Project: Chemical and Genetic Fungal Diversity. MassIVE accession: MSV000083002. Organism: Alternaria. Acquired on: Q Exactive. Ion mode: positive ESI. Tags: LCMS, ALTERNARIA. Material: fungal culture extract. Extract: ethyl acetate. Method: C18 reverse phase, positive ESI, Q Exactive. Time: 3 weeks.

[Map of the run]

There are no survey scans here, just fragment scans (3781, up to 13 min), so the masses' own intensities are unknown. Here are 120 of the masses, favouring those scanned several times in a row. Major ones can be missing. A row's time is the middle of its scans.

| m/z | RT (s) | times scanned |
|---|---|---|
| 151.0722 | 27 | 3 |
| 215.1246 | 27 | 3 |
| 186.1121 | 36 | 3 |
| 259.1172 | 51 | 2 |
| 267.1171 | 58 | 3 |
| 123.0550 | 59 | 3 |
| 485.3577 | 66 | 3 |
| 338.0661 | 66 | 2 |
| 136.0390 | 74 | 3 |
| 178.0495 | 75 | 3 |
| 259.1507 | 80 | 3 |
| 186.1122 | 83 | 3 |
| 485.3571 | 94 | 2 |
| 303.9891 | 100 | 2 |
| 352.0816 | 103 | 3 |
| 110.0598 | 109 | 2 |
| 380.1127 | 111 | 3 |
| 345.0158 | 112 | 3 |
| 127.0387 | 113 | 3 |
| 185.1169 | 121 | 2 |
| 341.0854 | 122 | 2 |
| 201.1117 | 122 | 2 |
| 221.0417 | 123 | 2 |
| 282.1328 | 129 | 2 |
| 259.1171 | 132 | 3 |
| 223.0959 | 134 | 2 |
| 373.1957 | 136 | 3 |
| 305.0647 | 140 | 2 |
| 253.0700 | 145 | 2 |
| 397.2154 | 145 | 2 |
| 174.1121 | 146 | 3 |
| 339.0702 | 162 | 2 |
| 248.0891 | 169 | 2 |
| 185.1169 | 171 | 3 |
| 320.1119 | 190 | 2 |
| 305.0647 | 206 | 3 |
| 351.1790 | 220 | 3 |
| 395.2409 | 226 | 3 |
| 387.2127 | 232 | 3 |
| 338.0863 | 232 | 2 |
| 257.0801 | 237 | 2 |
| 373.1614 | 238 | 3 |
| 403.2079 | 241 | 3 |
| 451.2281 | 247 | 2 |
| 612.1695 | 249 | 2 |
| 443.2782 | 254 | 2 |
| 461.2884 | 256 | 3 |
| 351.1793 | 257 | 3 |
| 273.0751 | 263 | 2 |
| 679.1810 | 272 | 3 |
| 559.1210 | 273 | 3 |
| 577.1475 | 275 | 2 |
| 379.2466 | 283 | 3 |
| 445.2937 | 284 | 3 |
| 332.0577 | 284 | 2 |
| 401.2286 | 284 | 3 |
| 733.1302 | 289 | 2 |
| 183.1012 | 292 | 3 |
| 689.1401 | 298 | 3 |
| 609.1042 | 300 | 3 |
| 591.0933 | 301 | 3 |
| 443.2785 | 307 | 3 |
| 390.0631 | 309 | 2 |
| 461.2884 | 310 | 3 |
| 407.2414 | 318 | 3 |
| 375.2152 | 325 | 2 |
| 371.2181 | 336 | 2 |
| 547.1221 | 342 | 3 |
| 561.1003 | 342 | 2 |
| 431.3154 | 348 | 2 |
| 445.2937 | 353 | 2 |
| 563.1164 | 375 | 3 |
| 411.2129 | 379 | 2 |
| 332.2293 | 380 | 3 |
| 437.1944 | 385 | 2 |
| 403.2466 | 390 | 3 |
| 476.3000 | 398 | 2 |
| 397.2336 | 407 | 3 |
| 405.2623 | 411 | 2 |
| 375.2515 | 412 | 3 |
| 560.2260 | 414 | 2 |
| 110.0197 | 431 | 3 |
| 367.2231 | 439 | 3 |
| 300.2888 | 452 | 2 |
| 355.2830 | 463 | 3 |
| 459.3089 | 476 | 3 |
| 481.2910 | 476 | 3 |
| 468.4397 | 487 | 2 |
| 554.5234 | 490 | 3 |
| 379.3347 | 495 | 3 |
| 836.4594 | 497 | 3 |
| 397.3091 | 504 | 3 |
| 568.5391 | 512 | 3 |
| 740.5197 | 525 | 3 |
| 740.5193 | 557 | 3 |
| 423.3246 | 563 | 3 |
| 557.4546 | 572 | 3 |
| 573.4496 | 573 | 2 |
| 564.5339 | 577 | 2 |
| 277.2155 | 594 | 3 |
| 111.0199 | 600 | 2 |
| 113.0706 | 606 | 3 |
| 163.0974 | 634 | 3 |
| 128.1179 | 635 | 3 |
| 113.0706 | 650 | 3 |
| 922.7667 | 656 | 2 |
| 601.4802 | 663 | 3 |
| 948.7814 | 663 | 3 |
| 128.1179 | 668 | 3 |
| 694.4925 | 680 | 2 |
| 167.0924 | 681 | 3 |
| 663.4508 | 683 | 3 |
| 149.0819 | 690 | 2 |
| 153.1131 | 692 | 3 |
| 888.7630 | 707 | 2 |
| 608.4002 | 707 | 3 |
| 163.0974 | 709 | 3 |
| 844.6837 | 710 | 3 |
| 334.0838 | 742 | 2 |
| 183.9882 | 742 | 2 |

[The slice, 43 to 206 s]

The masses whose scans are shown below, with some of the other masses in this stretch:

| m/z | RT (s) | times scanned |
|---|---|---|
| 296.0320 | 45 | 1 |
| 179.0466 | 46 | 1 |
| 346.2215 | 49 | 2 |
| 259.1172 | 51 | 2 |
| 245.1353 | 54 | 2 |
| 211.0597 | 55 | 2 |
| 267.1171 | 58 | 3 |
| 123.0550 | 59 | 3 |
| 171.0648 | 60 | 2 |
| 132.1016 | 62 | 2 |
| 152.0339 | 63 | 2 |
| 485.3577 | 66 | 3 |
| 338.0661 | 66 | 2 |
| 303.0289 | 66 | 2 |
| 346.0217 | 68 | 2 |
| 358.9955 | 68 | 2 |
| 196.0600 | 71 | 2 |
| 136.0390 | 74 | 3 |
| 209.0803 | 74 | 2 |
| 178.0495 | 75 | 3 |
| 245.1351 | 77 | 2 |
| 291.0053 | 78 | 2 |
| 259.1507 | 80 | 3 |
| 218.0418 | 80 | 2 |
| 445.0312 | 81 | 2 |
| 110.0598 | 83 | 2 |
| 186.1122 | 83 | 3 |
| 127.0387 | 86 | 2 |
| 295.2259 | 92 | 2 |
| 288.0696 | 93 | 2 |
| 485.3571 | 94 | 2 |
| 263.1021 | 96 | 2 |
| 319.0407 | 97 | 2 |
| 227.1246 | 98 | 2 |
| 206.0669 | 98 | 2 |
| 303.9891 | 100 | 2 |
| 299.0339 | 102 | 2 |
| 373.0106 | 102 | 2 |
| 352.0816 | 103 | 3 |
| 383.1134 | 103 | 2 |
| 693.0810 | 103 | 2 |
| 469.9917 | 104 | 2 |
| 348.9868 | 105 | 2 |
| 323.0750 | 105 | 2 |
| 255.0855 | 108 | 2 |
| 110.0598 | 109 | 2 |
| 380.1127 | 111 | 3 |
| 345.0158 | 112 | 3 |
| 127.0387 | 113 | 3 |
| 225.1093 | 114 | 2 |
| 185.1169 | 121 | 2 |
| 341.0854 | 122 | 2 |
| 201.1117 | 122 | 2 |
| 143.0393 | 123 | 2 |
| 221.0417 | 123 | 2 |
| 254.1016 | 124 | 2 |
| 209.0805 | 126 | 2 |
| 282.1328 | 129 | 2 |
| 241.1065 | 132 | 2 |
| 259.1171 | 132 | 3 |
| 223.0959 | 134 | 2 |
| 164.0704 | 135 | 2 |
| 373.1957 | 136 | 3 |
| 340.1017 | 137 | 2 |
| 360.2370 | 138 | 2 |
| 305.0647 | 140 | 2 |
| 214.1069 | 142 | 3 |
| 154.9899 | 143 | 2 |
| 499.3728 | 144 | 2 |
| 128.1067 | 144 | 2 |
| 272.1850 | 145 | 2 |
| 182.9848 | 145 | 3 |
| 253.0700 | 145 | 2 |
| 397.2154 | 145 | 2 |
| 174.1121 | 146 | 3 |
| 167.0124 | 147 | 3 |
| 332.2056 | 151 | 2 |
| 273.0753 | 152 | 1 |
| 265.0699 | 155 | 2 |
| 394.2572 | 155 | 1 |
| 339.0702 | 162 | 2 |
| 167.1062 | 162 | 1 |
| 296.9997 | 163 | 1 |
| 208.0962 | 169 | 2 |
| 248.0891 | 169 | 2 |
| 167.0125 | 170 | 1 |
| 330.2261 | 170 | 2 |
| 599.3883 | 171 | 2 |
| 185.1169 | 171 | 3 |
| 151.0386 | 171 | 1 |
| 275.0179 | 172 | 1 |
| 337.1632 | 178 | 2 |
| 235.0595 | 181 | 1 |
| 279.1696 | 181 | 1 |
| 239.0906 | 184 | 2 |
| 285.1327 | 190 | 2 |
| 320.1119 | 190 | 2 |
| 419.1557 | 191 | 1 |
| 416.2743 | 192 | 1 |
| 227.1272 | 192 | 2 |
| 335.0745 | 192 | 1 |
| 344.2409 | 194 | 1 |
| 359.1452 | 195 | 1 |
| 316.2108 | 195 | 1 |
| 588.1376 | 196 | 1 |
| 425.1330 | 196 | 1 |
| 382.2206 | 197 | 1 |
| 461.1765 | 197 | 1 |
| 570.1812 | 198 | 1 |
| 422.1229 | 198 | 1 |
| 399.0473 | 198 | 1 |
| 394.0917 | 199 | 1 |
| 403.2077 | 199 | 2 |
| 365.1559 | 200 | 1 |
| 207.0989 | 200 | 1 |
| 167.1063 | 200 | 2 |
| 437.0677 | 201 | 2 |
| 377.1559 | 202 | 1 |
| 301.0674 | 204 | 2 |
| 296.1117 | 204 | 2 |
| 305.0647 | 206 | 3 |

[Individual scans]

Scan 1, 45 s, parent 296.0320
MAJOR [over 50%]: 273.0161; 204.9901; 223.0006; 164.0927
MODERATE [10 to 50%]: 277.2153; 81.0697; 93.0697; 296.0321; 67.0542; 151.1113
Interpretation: Fragments with one fitting formula: 93.0697 C7H9+, 81.0697 C6H9+, 67.0542 C5H7+. Formula: undetermined. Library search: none.

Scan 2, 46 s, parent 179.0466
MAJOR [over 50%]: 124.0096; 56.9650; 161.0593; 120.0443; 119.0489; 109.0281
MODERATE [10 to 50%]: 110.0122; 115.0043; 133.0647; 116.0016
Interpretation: Fragments with one fitting formula: 109.0281 C6H5O2+. Formula: undetermined. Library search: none.

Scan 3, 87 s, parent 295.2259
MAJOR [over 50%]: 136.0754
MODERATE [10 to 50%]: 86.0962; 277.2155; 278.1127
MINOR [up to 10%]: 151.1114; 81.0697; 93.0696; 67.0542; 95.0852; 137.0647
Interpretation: Neutral losses: H2O to 277.2155. Fragments with one fitting formula: 151.1114 C10H15O+, 93.0696 C7H9+, 86.0962 C5H12N+, 81.0697 C6H9+, 67.0542 C5H7+. Formula: undetermined. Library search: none.

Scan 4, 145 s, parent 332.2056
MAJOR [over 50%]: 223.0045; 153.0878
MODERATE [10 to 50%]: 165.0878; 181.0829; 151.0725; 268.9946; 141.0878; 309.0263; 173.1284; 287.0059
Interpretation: Tentative composition C16H30NO6+. A better scan would help confirm this. Much of the strong signal is not assigned to this ion.

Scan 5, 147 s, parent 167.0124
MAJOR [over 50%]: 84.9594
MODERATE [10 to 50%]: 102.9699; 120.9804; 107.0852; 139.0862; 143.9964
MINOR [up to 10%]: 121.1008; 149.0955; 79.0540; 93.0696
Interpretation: Likely inorganic or metal-containing ion. A better scan would help confirm this. Estimated probability 0.78.

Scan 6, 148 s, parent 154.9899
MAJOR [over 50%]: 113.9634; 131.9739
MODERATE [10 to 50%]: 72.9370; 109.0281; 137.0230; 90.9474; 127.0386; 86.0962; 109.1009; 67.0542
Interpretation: Reads as iron adduct ion (FeC4H7N2O+). Estimated probability 0.93.

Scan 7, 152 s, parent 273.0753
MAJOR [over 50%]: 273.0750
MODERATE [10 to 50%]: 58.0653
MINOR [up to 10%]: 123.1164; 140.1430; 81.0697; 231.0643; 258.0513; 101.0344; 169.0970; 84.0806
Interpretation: Tentative composition C15H13O5+.

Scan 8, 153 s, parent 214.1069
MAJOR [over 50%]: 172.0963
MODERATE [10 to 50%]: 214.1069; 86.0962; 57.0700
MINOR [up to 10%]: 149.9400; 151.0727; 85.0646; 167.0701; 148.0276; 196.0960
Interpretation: Neutral losses: C2H2O to 172.0963. Fragment formulas: 172.0963 C8H14NO3+, 86.0962 C5H12N+. Ion C10H16NO4+, likely [M+H]+ of C10H15NO4; structure open. Estimated probability 0.76.

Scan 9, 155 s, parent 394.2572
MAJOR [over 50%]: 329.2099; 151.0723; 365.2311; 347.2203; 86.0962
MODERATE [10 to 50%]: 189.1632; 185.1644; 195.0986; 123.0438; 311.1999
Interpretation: Assigned product ions: 365.2311 C21H33O5+, 329.2099 C21H29O3+. Tentative composition C22H36NO5+. Estimated probability 0.63.

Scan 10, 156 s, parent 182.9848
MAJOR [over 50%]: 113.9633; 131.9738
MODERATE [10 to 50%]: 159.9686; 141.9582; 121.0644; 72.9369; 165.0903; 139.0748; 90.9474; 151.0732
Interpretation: Reads as iron adduct ion (FeC5H7N2O2+). A better scan would help confirm this. Estimated probability 0.92.

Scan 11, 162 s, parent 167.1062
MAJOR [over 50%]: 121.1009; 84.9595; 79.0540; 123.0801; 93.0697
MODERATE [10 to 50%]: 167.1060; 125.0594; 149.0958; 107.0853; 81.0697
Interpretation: Neutral losses: H2O to 149.0958, C3H6 to 125.0594, C2H4O2 to 107.0853. Assigned product ions: 123.0801 C8H11O+, 79.0540 C6H7+. Ion C10H15O2+, likely [M+H]+ of C10H14O2; structure open. Estimated probability 0.75.
Structure candidates for C10H14O2 [M+H]+, most likely first:
  Perillic acid, C=C(C)C1CC=C(C(=O)O)CC1: 0.10
  myrtenic acid, CC1(C)C2CC=C(C(=O)O)C1C2: 0.06
  not listed: 0.84

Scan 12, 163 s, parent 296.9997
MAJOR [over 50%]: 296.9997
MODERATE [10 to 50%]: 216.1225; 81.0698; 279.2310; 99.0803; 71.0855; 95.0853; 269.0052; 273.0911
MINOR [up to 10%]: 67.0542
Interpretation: Neutral losses: CO to 269.0052. Fragments with one fitting formula: 95.0853 C7H11+, 81.0698 C6H9+, 71.0855 C5H11+, 67.0542 C5H7+. Formula: undetermined. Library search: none.

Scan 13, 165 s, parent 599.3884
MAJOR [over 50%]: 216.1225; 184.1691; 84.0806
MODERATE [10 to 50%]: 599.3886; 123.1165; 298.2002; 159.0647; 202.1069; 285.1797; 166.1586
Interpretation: Fragment formulas: 298.2002 C16H28NO4+, 216.1225 C10H18NO4+, 184.1691 C11H22NO+, 159.0647 C7H11O4+, 123.1165 C9H15+, 84.0806 C5H10N+. Tentative composition C31H55N2O9+. Estimated probability 0.67.

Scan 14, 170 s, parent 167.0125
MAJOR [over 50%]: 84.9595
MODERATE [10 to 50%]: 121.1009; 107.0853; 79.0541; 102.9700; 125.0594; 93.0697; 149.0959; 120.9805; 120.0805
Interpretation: Reads as calcium adduct ion (CaC5H7N2O2+). A better scan would help confirm this. Estimated probability 0.86.

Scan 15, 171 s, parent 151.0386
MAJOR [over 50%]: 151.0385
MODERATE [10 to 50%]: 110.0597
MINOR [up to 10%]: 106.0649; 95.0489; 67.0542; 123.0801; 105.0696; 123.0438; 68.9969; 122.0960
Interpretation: Neutral losses: CO to 123.0438. Composition C8H7O3+; not identified further. This ion alone may not settle the call.

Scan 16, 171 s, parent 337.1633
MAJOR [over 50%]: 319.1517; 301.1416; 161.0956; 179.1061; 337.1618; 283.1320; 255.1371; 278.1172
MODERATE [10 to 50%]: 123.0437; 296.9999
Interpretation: Neutral losses: H2O to 319.1517, 2 H2O to 301.1416, 3 H2O to 283.1320. Fragments with one fitting formula: 123.0437 C7H7O2+. Formula: undetermined. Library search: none.

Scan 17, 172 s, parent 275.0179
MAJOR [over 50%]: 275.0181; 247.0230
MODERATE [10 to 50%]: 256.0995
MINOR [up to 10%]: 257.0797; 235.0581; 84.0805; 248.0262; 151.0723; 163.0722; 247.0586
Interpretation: Neutral losses: CO to 247.0230. Formula: undetermined. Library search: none.

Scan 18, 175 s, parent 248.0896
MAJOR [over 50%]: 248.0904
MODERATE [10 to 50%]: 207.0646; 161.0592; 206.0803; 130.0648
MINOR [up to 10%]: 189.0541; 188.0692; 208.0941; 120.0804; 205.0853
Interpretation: Neutral losses: C2H2O to 206.0803, C2H4O2 to 188.0692. Fragments with one fitting formula: 130.0648 C9H8N+, 120.0804 C8H10N+. Formula: undetermined. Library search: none.

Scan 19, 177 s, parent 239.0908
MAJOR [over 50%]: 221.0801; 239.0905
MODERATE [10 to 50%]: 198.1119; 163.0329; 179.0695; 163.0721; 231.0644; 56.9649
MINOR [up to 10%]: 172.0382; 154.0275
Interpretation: Neutral losses: H2O to 221.0801, C2H4O2 to 179.0695. Assigned ions: 221.0801 C12H13O4+, 179.0695 C10H11O3+. Ion C12H15O5+, likely [M+H]+ of C12H14O5; structure open. Estimated probability 0.87.

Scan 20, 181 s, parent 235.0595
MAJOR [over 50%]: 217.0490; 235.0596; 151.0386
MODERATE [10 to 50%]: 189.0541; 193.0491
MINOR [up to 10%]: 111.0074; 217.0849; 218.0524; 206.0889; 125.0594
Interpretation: Neutral losses: H2O to 217.0490, C2H2O to 193.0491, CH2O2 to 189.0541. Fragment formulas: 217.0490 C12H9O4+, 193.0491 C10H9O4+, 189.0541 C11H9O3+, 151.0386 C8H7O3+. Ion C12H11O5+, likely [M+H]+ of C12H10O5; structure open. Estimated probability 0.86.
Structure candidates for C12H10O5 [M+H]+, most likely first:
  6-(2,4-dihydroxy-6-methylphenyl)-4-hydroxypyran-2-one, Cc1cc(O)cc(O)c1-c1cc(O)cc(=O)o1: 0.37
  3-acetyl-4,7-dihydroxy-5-methylchromen-2-one, CC(=O)c1c(O)c2c(C)cc(O)cc2oc1=O: 0.12
  6-[(3,5-dihydroxyphenyl)methyl]-4-hydroxypyran-2-one, O=c1cc(O)cc(Cc2cc(O)cc(O)c2)o1: 0.03
  not listed: 0.48

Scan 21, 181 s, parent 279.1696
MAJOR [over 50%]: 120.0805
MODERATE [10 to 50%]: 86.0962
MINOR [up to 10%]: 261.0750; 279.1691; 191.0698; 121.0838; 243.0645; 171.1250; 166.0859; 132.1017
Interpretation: Fragment formulas: 120.0805 C8H10N+, 86.0962 C5H12N+. Tentatively H-Phe-Leu-OH, CC(C)CC(NC(=O)C(N)Cc1ccccc1)C(=O)O or a related isomer (C15H22N2O3, [M+H]+). Estimated probability 0.54. Class: Carboxylic acids and derivatives.

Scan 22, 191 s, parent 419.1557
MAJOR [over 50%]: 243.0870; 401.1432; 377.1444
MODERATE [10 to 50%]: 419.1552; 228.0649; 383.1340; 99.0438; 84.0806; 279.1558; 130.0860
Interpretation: Fragment formulas: 401.1432 C19H21N4O6+, 377.1444 C17H21N4O6+, 243.0870 C12H11N4O2+, 228.0649 C13H10NO3+. Ion C19H23N4O7+, likely [M+H]+ of C19H22N4O7; structure open. Estimated probability 0.96. Class: Pteridines and derivatives.

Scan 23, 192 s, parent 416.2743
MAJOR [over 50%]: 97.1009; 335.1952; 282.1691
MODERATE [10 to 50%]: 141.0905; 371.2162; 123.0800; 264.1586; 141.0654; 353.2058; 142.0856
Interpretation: Neutral losses: C2H7N to 371.2162. Ranked ion formulas (unconfirmed): C20H38N3O6+, score 0.54. If right, neutral C20H37N3O6, [M+H]+. Under C20H38N3O6+: fragment formulas: 335.1952 C18H27N2O4+, 282.1691 C15H24NO4+, 97.1009 C7H13+. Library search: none.

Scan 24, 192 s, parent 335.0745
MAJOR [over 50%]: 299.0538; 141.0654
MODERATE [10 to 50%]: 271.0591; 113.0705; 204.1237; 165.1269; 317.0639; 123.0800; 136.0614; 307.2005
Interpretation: Peaks explained: 317.0639 C16H13O7+, 299.0538 C16H11O6+, 271.0591 C15H11O5+, 123.0800 C8H11O+. Ion C16H15O8+, likely [M+H]+ of C16H14O8; structure open. Estimated probability 0.93.

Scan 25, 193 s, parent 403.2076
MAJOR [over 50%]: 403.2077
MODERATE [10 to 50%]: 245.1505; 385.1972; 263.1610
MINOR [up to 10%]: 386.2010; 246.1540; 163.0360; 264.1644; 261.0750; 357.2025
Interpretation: Neutral losses: H2O to 385.1972. Assigned ions: 385.1972 C21H30NaO5+, 245.1505 C14H22NaO2+. Ion C21H32NaO6+, likely [M+Na]+ of C21H32O6; structure open. Estimated probability 0.74.

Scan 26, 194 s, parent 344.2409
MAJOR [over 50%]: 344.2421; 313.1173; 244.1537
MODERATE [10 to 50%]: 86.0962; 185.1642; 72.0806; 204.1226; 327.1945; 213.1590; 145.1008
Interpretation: Ion C18H34NO5+, likely [M+H]+ of C18H33NO5; structure open. A better scan would help confirm this. Estimated probability 0.75.

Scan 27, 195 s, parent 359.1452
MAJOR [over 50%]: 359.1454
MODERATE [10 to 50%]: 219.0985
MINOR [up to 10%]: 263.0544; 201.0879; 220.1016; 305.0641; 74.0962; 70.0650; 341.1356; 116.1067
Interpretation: Assigned product ions: 341.1356 C18H22NaO5+, 219.0985 C11H16NaO3+, 201.0879 C11H14NaO2+. Ion C18H24NaO6+, likely [M+Na]+ of C18H24O6; structure open. Estimated probability 0.83.

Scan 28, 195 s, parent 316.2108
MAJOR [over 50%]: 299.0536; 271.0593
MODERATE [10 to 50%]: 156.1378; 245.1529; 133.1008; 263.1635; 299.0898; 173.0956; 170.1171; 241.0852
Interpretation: Tentative composition C16H30NO5+. A better scan would help confirm this. Much of the strong signal is not assigned to this ion.

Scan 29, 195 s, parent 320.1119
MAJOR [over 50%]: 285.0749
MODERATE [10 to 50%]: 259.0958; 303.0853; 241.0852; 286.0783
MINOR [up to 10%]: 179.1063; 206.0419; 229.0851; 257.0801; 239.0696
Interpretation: Ion C16H18NO6+, likely [M+NH4]+ of C16H14O6; structure open. Estimated probability 0.98.

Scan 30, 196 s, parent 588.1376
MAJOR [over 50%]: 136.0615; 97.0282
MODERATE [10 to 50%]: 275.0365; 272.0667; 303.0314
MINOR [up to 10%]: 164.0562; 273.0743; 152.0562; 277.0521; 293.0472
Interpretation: Fragments with one fitting formula: 164.0562 C6H6N5O+, 136.0615 C5H6N5+, 97.0282 C5H5O2+. Ranked ion formulas (unconfirmed): C19H27N5NaO15+, score 0.11. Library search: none.

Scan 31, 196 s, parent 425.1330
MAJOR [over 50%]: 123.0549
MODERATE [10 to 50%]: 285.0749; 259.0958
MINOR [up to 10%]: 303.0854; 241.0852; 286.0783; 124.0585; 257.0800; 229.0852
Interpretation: Ranked ion formulas (unconfirmed): C22H21N2O7+, score 0.86. If right, neutral C22H20N2O7, [M+H]+. Under C22H21N2O7+: assigned product ions: 303.0854 C16H15O6+, 285.0749 C16H13O5+, 259.0958 C15H15O4+, 123.0549 C6H7N2O+. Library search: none.

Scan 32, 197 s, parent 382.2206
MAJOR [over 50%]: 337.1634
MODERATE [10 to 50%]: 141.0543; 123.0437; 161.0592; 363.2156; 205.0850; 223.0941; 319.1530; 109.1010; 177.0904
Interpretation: Neutral losses: C2H7N to 337.1634. Tentative composition C20H32NO6+. A better scan would help confirm this. Estimated probability 0.86.

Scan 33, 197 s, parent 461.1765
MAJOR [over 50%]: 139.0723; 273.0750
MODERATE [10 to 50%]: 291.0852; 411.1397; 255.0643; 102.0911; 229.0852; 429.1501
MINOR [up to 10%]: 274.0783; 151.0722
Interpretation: Neutral losses: CH4O to 429.1501. Fragments with one fitting formula: 102.0911 C5H12NO+. Formula: undetermined. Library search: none.

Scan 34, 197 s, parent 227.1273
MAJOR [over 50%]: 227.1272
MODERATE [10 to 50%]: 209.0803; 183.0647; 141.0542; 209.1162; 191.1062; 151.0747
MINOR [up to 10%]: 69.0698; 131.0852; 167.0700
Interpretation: Neutral losses: H2O to 209.1162, 2 H2O to 191.1062. Peaks explained: 209.1162 C12H17O3+, 191.1062 C12H15O2+, 183.0647 C9H11O4+, 151.0747 C9H11O2+, 141.0542 C7H9O3+, 69.0698 C5H9+. Ion C12H19O4+, likely [M+H]+ of C12H18O4; structure open. Estimated probability 0.99.

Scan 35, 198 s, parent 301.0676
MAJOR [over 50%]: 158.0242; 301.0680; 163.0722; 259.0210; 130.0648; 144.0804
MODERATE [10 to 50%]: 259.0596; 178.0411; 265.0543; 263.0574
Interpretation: Neutral losses: C3H6 to 259.0210. Fragments with one fitting formula: 130.0648 C9H8N+. Formula: undetermined. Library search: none.

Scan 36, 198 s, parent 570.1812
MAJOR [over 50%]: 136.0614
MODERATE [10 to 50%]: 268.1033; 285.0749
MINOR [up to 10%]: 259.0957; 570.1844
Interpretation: Fragments with one fitting formula: 136.0614 C5H6N5+. Ranked ion formulas (unconfirmed): C26H28N5O10+, score 0.16. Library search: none.

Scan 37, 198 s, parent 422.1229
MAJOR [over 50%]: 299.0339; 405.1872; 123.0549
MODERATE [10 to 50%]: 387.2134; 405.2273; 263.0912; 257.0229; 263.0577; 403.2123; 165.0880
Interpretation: Fragments with one fitting formula: 123.0549 C6H7N2O+. Formula: undetermined. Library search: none.

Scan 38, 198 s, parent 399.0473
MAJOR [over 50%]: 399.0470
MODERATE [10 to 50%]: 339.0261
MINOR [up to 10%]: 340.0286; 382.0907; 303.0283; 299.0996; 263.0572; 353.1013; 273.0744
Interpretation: Neutral losses: C2H4O2 to 339.0261. Ion C15H18Cl2N2NaO5+, likely [M+Na]+ of C15H18Cl2N2O5; structure open. This ion alone may not settle the call. Estimated probability 0.76.

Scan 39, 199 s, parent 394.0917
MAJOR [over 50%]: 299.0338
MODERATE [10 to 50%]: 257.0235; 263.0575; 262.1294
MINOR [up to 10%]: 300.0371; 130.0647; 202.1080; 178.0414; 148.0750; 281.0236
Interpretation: Appears at about the same time as scan 38, and together they fit one molecule, C15H18Cl2N2O5, as [M+Na]+ there and [M+NH4]+ here. That would make the ion C15H22Cl2N3O5+.
Structure candidates for C15H18Cl2N2O5 [M+NH4]+, most likely first:
  CC(=O)Nc1ccc(C(O)C(COC(C)=O)NC(=O)C(Cl)Cl)cc1 (in silico): 0.20
  not listed: 0.80

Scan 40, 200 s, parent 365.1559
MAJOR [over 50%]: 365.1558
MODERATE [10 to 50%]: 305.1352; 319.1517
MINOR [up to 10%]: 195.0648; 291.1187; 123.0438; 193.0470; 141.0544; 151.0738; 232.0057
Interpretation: Neutral losses: CH2O2 to 319.1517, C2H4O2 to 305.1352. Fragments with one fitting formula: 141.0544 C7H9O3+, 123.0438 C7H7O2+. Ranked ion formulas (unconfirmed): C17H26NaO7+, score 0.17. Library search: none.

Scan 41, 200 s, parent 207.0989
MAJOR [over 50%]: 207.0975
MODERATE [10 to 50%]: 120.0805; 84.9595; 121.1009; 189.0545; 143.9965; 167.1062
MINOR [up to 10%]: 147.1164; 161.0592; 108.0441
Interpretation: Formula: undetermined. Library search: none.

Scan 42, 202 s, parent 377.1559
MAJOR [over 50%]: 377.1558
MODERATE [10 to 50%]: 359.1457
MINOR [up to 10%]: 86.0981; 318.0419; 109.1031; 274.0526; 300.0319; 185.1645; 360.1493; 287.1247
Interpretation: Neutral losses: H2O to 359.1457. Formula: undetermined. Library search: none.

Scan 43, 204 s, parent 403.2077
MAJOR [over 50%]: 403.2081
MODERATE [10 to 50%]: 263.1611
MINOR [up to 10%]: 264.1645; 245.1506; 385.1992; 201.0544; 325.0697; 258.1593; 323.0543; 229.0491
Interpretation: Fragments: 263.1611 C14H24NaO3+, 245.1506 C14H22NaO2+. Ion C21H32NaO6+, likely [M+Na]+ of C21H32O6; structure open. Estimated probability 0.81.

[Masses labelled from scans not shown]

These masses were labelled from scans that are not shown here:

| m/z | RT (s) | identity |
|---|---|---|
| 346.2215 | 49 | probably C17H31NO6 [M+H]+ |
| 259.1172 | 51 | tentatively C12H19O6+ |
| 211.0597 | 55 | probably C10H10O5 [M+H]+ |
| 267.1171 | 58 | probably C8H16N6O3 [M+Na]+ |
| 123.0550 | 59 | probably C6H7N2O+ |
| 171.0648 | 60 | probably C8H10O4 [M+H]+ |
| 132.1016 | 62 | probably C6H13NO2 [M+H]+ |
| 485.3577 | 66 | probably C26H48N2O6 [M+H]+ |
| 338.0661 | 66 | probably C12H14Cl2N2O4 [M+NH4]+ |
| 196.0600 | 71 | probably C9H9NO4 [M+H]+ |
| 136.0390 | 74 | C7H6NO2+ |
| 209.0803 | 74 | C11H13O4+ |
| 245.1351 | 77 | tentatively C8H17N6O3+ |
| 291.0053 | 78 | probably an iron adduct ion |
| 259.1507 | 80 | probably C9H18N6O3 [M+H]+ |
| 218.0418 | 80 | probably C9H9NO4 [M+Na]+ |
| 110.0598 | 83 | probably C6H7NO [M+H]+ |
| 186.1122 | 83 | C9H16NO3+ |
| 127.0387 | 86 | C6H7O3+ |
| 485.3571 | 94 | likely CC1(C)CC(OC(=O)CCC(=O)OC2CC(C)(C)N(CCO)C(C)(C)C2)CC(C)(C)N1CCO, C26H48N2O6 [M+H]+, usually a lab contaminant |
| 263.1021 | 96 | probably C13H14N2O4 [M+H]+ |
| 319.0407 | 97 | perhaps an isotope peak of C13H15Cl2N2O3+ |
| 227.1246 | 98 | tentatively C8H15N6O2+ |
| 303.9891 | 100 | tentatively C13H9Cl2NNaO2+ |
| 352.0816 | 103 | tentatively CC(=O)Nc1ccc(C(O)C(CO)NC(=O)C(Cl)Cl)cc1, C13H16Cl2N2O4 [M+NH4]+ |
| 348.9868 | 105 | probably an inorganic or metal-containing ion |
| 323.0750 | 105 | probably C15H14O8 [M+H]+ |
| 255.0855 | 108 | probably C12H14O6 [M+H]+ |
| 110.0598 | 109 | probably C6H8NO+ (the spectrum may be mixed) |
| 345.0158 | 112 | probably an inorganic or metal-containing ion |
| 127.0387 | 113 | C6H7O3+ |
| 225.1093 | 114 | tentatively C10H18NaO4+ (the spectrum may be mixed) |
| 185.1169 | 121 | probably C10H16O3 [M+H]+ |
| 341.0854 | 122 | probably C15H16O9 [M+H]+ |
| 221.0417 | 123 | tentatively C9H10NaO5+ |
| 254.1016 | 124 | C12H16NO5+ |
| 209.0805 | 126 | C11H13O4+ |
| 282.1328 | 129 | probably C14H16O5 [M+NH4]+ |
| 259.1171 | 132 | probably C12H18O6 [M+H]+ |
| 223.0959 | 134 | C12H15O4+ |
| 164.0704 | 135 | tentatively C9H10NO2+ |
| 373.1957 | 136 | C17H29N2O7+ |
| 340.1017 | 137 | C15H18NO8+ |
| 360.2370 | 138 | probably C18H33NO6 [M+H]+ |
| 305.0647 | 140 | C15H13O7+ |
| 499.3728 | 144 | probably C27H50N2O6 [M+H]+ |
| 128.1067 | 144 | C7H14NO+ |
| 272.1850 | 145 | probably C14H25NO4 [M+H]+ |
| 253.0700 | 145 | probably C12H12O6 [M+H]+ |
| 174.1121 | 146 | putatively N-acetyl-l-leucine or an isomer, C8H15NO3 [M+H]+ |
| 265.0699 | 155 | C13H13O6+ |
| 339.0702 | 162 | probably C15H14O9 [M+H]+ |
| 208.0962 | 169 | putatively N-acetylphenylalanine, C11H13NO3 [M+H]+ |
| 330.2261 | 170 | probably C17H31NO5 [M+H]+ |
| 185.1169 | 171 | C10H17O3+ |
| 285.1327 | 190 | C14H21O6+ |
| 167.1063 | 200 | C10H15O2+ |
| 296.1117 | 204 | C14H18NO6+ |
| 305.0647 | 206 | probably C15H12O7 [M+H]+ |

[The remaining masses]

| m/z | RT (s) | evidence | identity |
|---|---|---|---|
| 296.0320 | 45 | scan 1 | unlabelled |
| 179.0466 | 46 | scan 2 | unlabelled |
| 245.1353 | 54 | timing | probably [M+H]+ of the molecule that gives 267.1171 (C8H16N6O3) |
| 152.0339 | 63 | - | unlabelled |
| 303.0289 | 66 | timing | probably [M+H-H2O]+ of the molecule that gives 338.0661 (C12H14Cl2N2O4) |
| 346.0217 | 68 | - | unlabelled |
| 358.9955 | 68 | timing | probably [M+K]+ of the molecule that gives 338.0661 (C12H14Cl2N2O4) |
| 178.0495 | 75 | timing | probably [M+H-H2O]+ of the molecule that gives 196.0600 (C9H9NO4) |
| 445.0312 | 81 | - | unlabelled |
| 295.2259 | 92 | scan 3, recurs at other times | unlabelled (perhaps background, or a peak's tail) |
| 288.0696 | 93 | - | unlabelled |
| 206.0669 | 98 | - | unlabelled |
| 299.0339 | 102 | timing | probably [M+H-2H2O]+ of the molecule that gives 352.0816 (tentatively CC(=O)Nc1ccc(C(O)C(CO)NC(=O)C(Cl)Cl)cc1) |
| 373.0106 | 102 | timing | probably [M+K]+ of the molecule that gives 352.0816 (tentatively CC(=O)Nc1ccc(C(O)C(CO)NC(=O)C(Cl)Cl)cc1) |
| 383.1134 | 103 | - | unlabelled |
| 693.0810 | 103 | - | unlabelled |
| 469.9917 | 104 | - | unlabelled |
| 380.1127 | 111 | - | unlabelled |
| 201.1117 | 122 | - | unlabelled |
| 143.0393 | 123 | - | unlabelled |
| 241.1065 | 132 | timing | probably [M+H-H2O]+ of the molecule that gives 259.1171 (C12H18O6) |
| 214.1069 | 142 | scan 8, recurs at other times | probably C10H15NO4 [M+H]+ (perhaps background, or a peak's tail) |
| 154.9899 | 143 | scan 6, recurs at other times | probably an iron adduct ion (perhaps background, or a peak's tail) |
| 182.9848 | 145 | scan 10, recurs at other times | probably an iron adduct ion (perhaps background, or a peak's tail) |
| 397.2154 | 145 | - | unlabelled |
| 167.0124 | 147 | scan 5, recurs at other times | probably an inorganic or metal-containing ion (perhaps background, or a peak's tail) |
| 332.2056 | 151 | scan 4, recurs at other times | tentatively C16H30NO6+ (the spectrum may be mixed) (perhaps background, or a peak's tail) |
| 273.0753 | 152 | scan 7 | tentatively C15H13O5+ |
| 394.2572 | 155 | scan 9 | tentatively C22H36NO5+ |
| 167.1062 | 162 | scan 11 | probably C10H14O2 [M+H]+ |
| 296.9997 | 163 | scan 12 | unlabelled |
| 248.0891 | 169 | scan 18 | unlabelled |
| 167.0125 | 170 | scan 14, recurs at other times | probably a calcium adduct ion (perhaps background, or a peak's tail) |
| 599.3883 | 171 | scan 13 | tentatively C31H55N2O9+ |
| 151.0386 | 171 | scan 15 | probably C8H7O3+ |
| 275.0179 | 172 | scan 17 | unlabelled |
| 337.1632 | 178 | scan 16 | unlabelled |
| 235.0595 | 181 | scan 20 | probably C12H10O5 [M+H]+ |
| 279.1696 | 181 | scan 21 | tentatively H-Phe-Leu-OH or an isomer, C15H22N2O3 [M+H]+ |
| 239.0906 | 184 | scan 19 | probably C12H14O5 [M+H]+ |
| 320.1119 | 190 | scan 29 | probably C16H14O6 [M+NH4]+ |
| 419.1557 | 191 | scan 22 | probably C19H22N4O7 [M+H]+ |
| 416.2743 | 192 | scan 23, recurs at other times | unlabelled (perhaps background, or a peak's tail) |
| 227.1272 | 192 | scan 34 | probably C12H18O4 [M+H]+ |
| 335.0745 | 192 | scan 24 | probably C16H14O8 [M+H]+ |
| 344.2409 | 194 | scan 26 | probably C18H33NO5 [M+H]+ |
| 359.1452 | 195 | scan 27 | probably C18H24O6 [M+Na]+ |
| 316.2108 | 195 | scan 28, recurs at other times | tentatively C16H30NO5+ (the spectrum may be mixed) (perhaps background, or a peak's tail) |
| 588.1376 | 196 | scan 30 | unlabelled |
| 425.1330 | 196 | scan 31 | unlabelled |
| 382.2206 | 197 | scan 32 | tentatively C20H32NO6+ |
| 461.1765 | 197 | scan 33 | unlabelled |
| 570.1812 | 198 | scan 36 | unlabelled |
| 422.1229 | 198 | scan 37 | unlabelled |
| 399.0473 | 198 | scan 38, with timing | probably [M+Na]+ of the molecule that gives 394.0917 (C15H18Cl2N2O5) |
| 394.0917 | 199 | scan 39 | probably C15H18Cl2N2O5 [M+NH4]+ |
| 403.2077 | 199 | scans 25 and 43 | probably C21H32O6 [M+Na]+ |
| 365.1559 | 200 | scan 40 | unlabelled |
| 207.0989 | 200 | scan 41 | unlabelled |
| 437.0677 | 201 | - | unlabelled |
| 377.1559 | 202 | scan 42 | unlabelled |
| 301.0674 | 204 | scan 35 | unlabelled |

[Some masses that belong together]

- At 58 s, 2 masses probably come from one molecule, C8H16N6O3: 267.1171 [M+Na]+ and 245.1353 [M+H]+.
- At 66 s, 3 masses probably come from one molecule, C12H14Cl2N2O4: 338.0661 [M+NH4]+, 358.9955 [M+K]+ and 303.0289 [M+H-H2O]+.
- At 71 s, 2 masses probably come from one molecule, C9H9NO4: 196.0600 [M+H]+ and 178.0495 [M+H-H2O]+.
- At 103 s, 3 masses probably come from one molecule, tentatively CC(=O)Nc1ccc(C(O)C(CO)NC(=O)C(Cl)Cl)cc1 (C13H16Cl2N2O4): 352.0816 [M+NH4]+, 373.0106 [M+K]+ and 299.0339 [M+H-2H2O]+.
- At 132 s, 2 masses probably come from one molecule, C12H18O6: 259.1171 [M+H]+ and 241.1065 [M+H-H2O]+.
- At 199 s, 2 masses probably come from one molecule, C15H18Cl2N2O5: 394.0917 [M+NH4]+ and 399.0473 [M+Na]+.